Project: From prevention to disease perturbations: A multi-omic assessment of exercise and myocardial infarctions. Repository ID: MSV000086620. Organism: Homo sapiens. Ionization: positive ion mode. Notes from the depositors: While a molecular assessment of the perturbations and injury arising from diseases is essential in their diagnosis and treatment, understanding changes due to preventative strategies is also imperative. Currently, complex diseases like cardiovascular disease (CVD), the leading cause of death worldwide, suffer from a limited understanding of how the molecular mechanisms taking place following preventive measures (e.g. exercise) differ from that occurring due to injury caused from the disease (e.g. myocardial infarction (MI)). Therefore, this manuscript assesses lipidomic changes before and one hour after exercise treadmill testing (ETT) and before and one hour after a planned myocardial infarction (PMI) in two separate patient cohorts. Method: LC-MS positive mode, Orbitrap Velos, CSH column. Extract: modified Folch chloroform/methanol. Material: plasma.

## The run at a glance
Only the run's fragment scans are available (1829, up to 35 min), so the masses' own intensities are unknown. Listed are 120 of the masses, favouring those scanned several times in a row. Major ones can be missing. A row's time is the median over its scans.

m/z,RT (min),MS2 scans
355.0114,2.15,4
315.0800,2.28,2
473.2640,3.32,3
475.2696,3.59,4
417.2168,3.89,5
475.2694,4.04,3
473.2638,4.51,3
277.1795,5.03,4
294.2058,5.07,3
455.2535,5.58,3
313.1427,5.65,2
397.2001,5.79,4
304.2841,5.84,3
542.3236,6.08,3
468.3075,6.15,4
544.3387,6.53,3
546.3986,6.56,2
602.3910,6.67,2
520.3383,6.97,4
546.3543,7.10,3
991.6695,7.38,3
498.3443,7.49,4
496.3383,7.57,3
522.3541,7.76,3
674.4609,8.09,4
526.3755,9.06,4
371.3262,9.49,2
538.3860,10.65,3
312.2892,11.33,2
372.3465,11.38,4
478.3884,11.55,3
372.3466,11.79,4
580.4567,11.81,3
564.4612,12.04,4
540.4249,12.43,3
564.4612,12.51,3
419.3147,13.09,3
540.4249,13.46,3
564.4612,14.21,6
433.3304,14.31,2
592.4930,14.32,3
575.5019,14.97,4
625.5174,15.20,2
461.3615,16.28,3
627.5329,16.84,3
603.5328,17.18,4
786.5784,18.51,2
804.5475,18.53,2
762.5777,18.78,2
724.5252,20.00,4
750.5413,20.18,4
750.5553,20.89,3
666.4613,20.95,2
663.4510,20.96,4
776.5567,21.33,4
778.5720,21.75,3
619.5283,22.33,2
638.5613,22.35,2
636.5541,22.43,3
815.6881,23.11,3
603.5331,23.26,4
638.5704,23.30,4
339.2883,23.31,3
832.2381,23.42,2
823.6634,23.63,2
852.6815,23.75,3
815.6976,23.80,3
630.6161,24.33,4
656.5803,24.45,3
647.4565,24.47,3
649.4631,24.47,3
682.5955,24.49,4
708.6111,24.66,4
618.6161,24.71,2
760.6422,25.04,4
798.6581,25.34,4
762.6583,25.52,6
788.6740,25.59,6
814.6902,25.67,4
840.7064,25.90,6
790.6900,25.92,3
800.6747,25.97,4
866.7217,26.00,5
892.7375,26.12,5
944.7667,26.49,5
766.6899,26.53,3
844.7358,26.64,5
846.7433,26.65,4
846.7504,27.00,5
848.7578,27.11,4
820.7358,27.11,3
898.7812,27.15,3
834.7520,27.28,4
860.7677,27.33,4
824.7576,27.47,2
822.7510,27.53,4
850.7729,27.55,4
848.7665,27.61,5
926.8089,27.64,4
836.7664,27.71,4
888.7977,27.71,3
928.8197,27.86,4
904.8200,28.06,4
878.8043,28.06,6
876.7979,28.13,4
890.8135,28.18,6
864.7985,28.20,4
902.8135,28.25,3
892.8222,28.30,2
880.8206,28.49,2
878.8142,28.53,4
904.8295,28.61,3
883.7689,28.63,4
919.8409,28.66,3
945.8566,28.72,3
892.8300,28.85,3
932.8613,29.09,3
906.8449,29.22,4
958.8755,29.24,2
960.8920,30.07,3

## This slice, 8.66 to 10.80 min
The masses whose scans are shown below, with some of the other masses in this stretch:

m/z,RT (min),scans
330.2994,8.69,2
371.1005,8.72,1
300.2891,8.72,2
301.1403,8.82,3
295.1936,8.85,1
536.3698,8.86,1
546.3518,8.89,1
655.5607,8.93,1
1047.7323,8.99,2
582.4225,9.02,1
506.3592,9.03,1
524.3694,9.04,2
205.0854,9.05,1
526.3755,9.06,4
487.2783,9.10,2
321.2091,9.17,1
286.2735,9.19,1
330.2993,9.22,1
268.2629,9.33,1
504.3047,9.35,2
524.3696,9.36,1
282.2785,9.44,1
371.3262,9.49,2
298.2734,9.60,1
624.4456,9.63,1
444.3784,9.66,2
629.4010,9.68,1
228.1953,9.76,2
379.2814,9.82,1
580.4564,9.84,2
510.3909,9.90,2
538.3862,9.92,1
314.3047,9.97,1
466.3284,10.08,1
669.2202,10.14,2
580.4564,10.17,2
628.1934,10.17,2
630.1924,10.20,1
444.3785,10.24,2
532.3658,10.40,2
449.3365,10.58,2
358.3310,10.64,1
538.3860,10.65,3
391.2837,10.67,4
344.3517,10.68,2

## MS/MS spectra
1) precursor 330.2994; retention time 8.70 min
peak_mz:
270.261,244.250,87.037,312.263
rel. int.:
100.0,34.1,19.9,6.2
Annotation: Composition C19H40NO3+; not identified further. This scan alone may not settle the call. Some main peaks are unassigned, so the spectrum may be mixed.

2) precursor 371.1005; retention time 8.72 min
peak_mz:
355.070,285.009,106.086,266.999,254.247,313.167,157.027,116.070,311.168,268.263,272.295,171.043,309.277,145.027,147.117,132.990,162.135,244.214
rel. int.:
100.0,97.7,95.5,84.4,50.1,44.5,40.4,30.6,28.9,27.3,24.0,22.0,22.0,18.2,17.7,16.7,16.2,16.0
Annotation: Fragments with one fitting formula: 147.117 C11H15+, 116.070 C5H10NO2+, 106.086 C4H12NO2+. No formula scored well. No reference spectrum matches.

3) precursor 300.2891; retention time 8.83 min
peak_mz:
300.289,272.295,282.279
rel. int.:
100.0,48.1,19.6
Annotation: Losses from the precursor: H2O to 282.279, CO to 272.295. Ion C18H38NO2+, likely [M+H]+ of C18H37NO2; structure open. (p = 0.77)

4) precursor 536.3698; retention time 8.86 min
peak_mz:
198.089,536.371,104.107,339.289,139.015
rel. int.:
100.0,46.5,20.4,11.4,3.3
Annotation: Probably LPC 19:1 or its isomer PC O-19:1, C27H54NO7P, as [M+H]+. (p = 0.83)

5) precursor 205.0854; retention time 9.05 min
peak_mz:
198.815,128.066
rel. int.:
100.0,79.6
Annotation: Ion formula probably C12H13O3+. This scan alone may not settle the call.

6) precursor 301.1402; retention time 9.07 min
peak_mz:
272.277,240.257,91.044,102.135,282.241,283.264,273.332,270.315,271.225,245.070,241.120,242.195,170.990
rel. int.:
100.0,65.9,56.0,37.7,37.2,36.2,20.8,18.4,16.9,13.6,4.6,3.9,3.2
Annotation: Composition C16H22NaO4+; not identified further. This ion alone may not settle the call.

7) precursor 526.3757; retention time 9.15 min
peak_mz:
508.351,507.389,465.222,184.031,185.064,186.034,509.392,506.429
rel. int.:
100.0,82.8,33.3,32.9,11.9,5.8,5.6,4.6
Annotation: Composition C26H55NO7P+; not identified further. The selected precursor is its M+2 isotope peak.

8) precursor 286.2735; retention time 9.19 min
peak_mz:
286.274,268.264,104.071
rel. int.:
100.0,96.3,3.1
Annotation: Losses from the precursor: H2O to 268.264. Tentatively the lipid SPB 17:1;O2 (C17H35NO2, [M+H]+). (p = 0.53)

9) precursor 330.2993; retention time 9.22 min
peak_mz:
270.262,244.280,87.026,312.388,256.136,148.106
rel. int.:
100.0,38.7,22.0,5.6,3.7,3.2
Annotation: Composition C19H40NO3+; not identified further. This scan alone may not settle the call. Some main peaks are unassigned, so the spectrum may be mixed.

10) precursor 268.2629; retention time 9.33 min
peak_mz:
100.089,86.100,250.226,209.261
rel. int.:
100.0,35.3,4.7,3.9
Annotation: Ion formula probably C17H34NO+. This scan alone may not settle the call. (p = 0.70)

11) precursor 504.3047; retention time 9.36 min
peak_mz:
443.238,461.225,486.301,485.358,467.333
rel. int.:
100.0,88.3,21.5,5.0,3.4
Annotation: Composition C23H48NNaO7P+; not identified further. This scan alone may not settle the call.

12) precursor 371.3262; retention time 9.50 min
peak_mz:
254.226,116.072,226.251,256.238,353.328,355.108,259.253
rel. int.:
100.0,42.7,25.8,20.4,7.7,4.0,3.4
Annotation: Composition C21H43N2O3+; not identified further. This scan alone may not settle the call.

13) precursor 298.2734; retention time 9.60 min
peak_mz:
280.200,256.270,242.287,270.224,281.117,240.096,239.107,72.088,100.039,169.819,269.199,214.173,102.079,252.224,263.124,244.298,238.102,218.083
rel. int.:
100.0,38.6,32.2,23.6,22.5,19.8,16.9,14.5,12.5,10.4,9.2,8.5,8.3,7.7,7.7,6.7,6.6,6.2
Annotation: Ion formula probably C18H36NO2+. Some main peaks are unassigned, so the spectrum may be mixed.

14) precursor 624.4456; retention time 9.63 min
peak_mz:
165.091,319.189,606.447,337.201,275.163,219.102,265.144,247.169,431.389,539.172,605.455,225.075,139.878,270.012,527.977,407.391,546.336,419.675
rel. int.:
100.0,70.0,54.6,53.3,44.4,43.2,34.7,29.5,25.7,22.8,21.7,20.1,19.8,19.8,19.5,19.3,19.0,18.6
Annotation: Ion formula probably C35H62NO8+. (p = 0.76)

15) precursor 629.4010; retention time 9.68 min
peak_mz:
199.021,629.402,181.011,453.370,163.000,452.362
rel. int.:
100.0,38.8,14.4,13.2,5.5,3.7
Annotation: Ion C35H58NaO8+, likely [M+Na]+ of C35H58O8; structure open. (p = 0.95).
Candidates for C35H58O8 [M+Na]+, with the chance of each:
- Cc1c(C)c2c(c(C)c1OC1OC(C(=O)O)C(O)C(O)C1O)CCC(C)(CCCC(C)CCCC(C)CCCC(C)C)O2 (in silico) (0.14)
- not listed (0.86)

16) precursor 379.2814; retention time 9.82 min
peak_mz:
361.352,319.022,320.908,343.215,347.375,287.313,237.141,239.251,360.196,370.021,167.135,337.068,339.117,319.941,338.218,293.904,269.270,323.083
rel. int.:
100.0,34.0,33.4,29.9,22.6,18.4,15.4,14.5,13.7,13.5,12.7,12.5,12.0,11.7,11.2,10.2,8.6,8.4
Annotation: Ion formula probably C21H40NaO4+. This ion alone may not settle the call.

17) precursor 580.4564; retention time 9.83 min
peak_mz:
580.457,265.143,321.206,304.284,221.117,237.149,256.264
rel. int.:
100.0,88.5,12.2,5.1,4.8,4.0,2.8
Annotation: Ion formula probably C34H62NO6+. This scan alone may not settle the call. (p = 0.66)

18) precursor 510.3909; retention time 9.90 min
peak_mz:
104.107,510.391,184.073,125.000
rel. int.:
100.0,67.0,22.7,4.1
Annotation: Probably LPC O-18:0, C26H56NO6P, as [M+H]+. (p = 0.76)

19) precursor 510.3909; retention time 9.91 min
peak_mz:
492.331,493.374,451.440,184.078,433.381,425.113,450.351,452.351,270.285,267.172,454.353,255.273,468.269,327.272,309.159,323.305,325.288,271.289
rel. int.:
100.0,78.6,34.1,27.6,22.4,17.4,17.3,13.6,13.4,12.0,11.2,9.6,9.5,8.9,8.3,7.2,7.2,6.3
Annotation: Ion formula probably C26H57NO6P+. Some main peaks are unassigned, so the spectrum may be mixed.

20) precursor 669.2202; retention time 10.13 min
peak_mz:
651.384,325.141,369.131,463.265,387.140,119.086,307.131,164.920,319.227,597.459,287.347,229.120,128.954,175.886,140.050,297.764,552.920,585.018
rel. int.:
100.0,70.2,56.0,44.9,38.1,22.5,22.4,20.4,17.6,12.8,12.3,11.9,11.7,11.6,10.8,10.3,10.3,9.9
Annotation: Fragments with one fitting formula: 119.086 C9H11+. No formula scored well. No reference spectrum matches.

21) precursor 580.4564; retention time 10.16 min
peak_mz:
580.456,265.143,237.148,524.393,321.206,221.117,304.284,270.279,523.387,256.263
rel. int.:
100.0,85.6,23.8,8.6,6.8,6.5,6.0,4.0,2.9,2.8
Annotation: Losses from the precursor: C4H8 to 524.393. Candidate ion formulas, none certain: C34H62NO6+ 0.88. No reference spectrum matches.

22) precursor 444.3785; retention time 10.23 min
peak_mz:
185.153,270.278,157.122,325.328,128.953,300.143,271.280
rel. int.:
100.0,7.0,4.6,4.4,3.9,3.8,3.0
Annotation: Candidate ion formulas, none certain: C24H50N3O4+ 0.44. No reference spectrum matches.

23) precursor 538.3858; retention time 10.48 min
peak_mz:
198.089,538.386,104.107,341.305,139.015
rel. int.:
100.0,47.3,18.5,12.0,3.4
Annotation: Ion C27H57NO7P+, likely [M+H]+ of C27H56NO7P; structure open. (p = 0.87). Class: Glycerophospholipids.
Candidates, with the chance of each:
- CCCCCCCCCCCCCCCCOCC(COP(=O)([O-])OCCC[N+](C)(C)C)OC(C)=O as [M+H]+ (0.07)
- CCCCCCCCCCCCCCCCOCC(COP(=O)(OC)OCC[N+](C)(C)C)OC(C)=O as [M]+ (0.04)
- CCCCCCCCCCCCCCCCCC(=O)OCC(O)COP(=O)([O-])OCCC[N+](C)(C)C as [M+H]+ (0.04)
- not listed (0.85)

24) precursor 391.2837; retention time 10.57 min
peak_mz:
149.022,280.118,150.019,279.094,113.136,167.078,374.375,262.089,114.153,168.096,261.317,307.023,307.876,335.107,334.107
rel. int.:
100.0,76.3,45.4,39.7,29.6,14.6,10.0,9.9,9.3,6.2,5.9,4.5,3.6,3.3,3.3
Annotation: Ion formula probably C24H39O4+. Some main peaks are unassigned, so the spectrum may be mixed.

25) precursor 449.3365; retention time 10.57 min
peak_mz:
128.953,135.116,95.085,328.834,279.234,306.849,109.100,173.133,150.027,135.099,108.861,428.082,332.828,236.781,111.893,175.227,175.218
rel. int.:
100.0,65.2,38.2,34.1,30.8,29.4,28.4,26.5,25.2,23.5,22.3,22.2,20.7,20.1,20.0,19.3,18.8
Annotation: Composition C26H45N2O4+; not identified further. This scan alone may not settle the call.

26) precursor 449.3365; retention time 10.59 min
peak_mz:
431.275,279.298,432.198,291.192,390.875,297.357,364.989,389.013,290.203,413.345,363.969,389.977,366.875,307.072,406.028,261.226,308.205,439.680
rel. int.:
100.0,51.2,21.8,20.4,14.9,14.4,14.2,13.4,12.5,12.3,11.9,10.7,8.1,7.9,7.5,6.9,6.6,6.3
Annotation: Composition C26H45N2O4+; not identified further. This scan alone may not settle the call. Some main peaks are unassigned, so the spectrum may be mixed.

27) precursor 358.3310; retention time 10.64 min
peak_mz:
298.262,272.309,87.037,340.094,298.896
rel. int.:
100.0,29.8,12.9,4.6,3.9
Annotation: Ion formula probably C21H44NO3+. This scan alone may not settle the call.

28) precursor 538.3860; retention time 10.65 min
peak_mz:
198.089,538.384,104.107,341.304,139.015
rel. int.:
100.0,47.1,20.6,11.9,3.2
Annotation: Ion C27H57NO7P+, likely [M+H]+ of C27H56NO7P; structure open. (p = 0.87).
Candidates, with the chance of each:
- CCCCCCCCCCCCCCCCOCC(COP(=O)([O-])OCCC[N+](C)(C)C)OC(C)=O as [M+H]+ (0.07)
- CCCCCCCCCCCCCCCCOCC(COP(=O)(OC)OCC[N+](C)(C)C)OC(C)=O as [M]+ (0.04)
- CCCCCCCCCCCCCCCCCC(=O)OCC(O)COP(=O)([O-])OCCC[N+](C)(C)C as [M+H]+ (0.04)
- not listed (0.85)

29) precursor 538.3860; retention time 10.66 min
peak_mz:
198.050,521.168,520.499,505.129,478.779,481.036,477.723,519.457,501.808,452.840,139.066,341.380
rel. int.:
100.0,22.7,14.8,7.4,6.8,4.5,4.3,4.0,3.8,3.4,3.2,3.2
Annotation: Ion formula probably C27H57NO7P+. This scan alone may not settle the call. Some main peaks are unassigned, so the spectrum may be mixed.

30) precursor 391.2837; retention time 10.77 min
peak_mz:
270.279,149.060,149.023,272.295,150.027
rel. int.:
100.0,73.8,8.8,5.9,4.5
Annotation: Composition C24H39O4+; not identified further. This scan alone may not settle the call. Some main peaks are unassigned, so the spectrum may be mixed.

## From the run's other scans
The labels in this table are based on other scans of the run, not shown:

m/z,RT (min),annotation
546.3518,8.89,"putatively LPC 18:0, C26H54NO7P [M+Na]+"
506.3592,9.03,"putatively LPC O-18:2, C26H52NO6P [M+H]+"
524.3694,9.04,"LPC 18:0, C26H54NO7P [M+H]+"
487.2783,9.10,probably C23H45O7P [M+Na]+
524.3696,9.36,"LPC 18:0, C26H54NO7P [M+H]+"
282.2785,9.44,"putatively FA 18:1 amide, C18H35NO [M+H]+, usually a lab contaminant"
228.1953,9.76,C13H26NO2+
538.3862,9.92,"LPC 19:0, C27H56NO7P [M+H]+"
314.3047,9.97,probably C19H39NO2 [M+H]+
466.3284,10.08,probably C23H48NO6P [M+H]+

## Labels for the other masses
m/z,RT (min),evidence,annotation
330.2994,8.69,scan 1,probably C19H40NO3+ (the spectrum may be mixed)
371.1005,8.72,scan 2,unknown
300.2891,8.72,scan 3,probably C18H37NO2 [M+H]+
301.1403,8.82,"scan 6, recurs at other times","probably C16H22NaO4+ (perhaps background, or a peak's tail)"
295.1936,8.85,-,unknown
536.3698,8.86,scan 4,"likely LPC 19:1 or its isomer PC O-19:1, C27H54NO7P [M+H]+"
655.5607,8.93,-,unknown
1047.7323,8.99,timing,probably [2M+H]+ of the molecule that gives 524.3694 (LPC 18:0)
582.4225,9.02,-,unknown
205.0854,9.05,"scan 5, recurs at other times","tentatively C12H13O3+ (perhaps background, or a peak's tail)"
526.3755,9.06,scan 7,perhaps an isotope peak of C26H55NO7P+
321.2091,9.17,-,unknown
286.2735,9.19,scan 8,"tentatively SPB 17:1;O2, C17H35NO2 [M+H]+"
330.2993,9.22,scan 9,probably C19H40NO3+ (the spectrum may be mixed)
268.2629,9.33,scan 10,tentatively C17H34NO+
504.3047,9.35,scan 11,probably C23H48NNaO7P+
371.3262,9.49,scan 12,probably C21H43N2O3+
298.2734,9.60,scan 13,tentatively C18H36NO2+ (the spectrum may be mixed)
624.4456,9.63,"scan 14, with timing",probably [M+NH4]+ of the molecule that gives 629.4010 (C35H58O8)
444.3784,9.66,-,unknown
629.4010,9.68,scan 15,probably C35H58O8 [M+Na]+
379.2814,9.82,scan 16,tentatively C21H40NaO4+
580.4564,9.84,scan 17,tentatively C34H62NO6+
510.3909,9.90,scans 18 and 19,"likely LPC O-18:0, C26H56NO6P [M+H]+"
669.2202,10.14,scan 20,unknown
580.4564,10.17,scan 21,unknown
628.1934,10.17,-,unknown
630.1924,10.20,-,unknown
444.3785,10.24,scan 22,unknown
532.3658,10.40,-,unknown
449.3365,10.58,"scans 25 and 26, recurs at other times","probably C26H45N2O4+ (perhaps background, or a peak's tail)"
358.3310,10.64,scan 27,tentatively C21H44NO3+
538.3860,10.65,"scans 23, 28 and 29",probably C27H56NO7P [M+H]+
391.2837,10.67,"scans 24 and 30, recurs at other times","tentatively C24H39O4+ (the spectrum may be mixed) (perhaps background, or a peak's tail)"
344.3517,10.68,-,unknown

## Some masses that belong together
- At 9.04 min, 2 masses probably come from one molecule, LPC 18:0 (C26H54NO7P): 524.3694 [M+H]+ and 1047.7323 [2M+H]+.
- At 9.68 min, 2 masses probably come from one molecule, C35H58O8: 629.4010 [M+Na]+ and 624.4456 [M+NH4]+.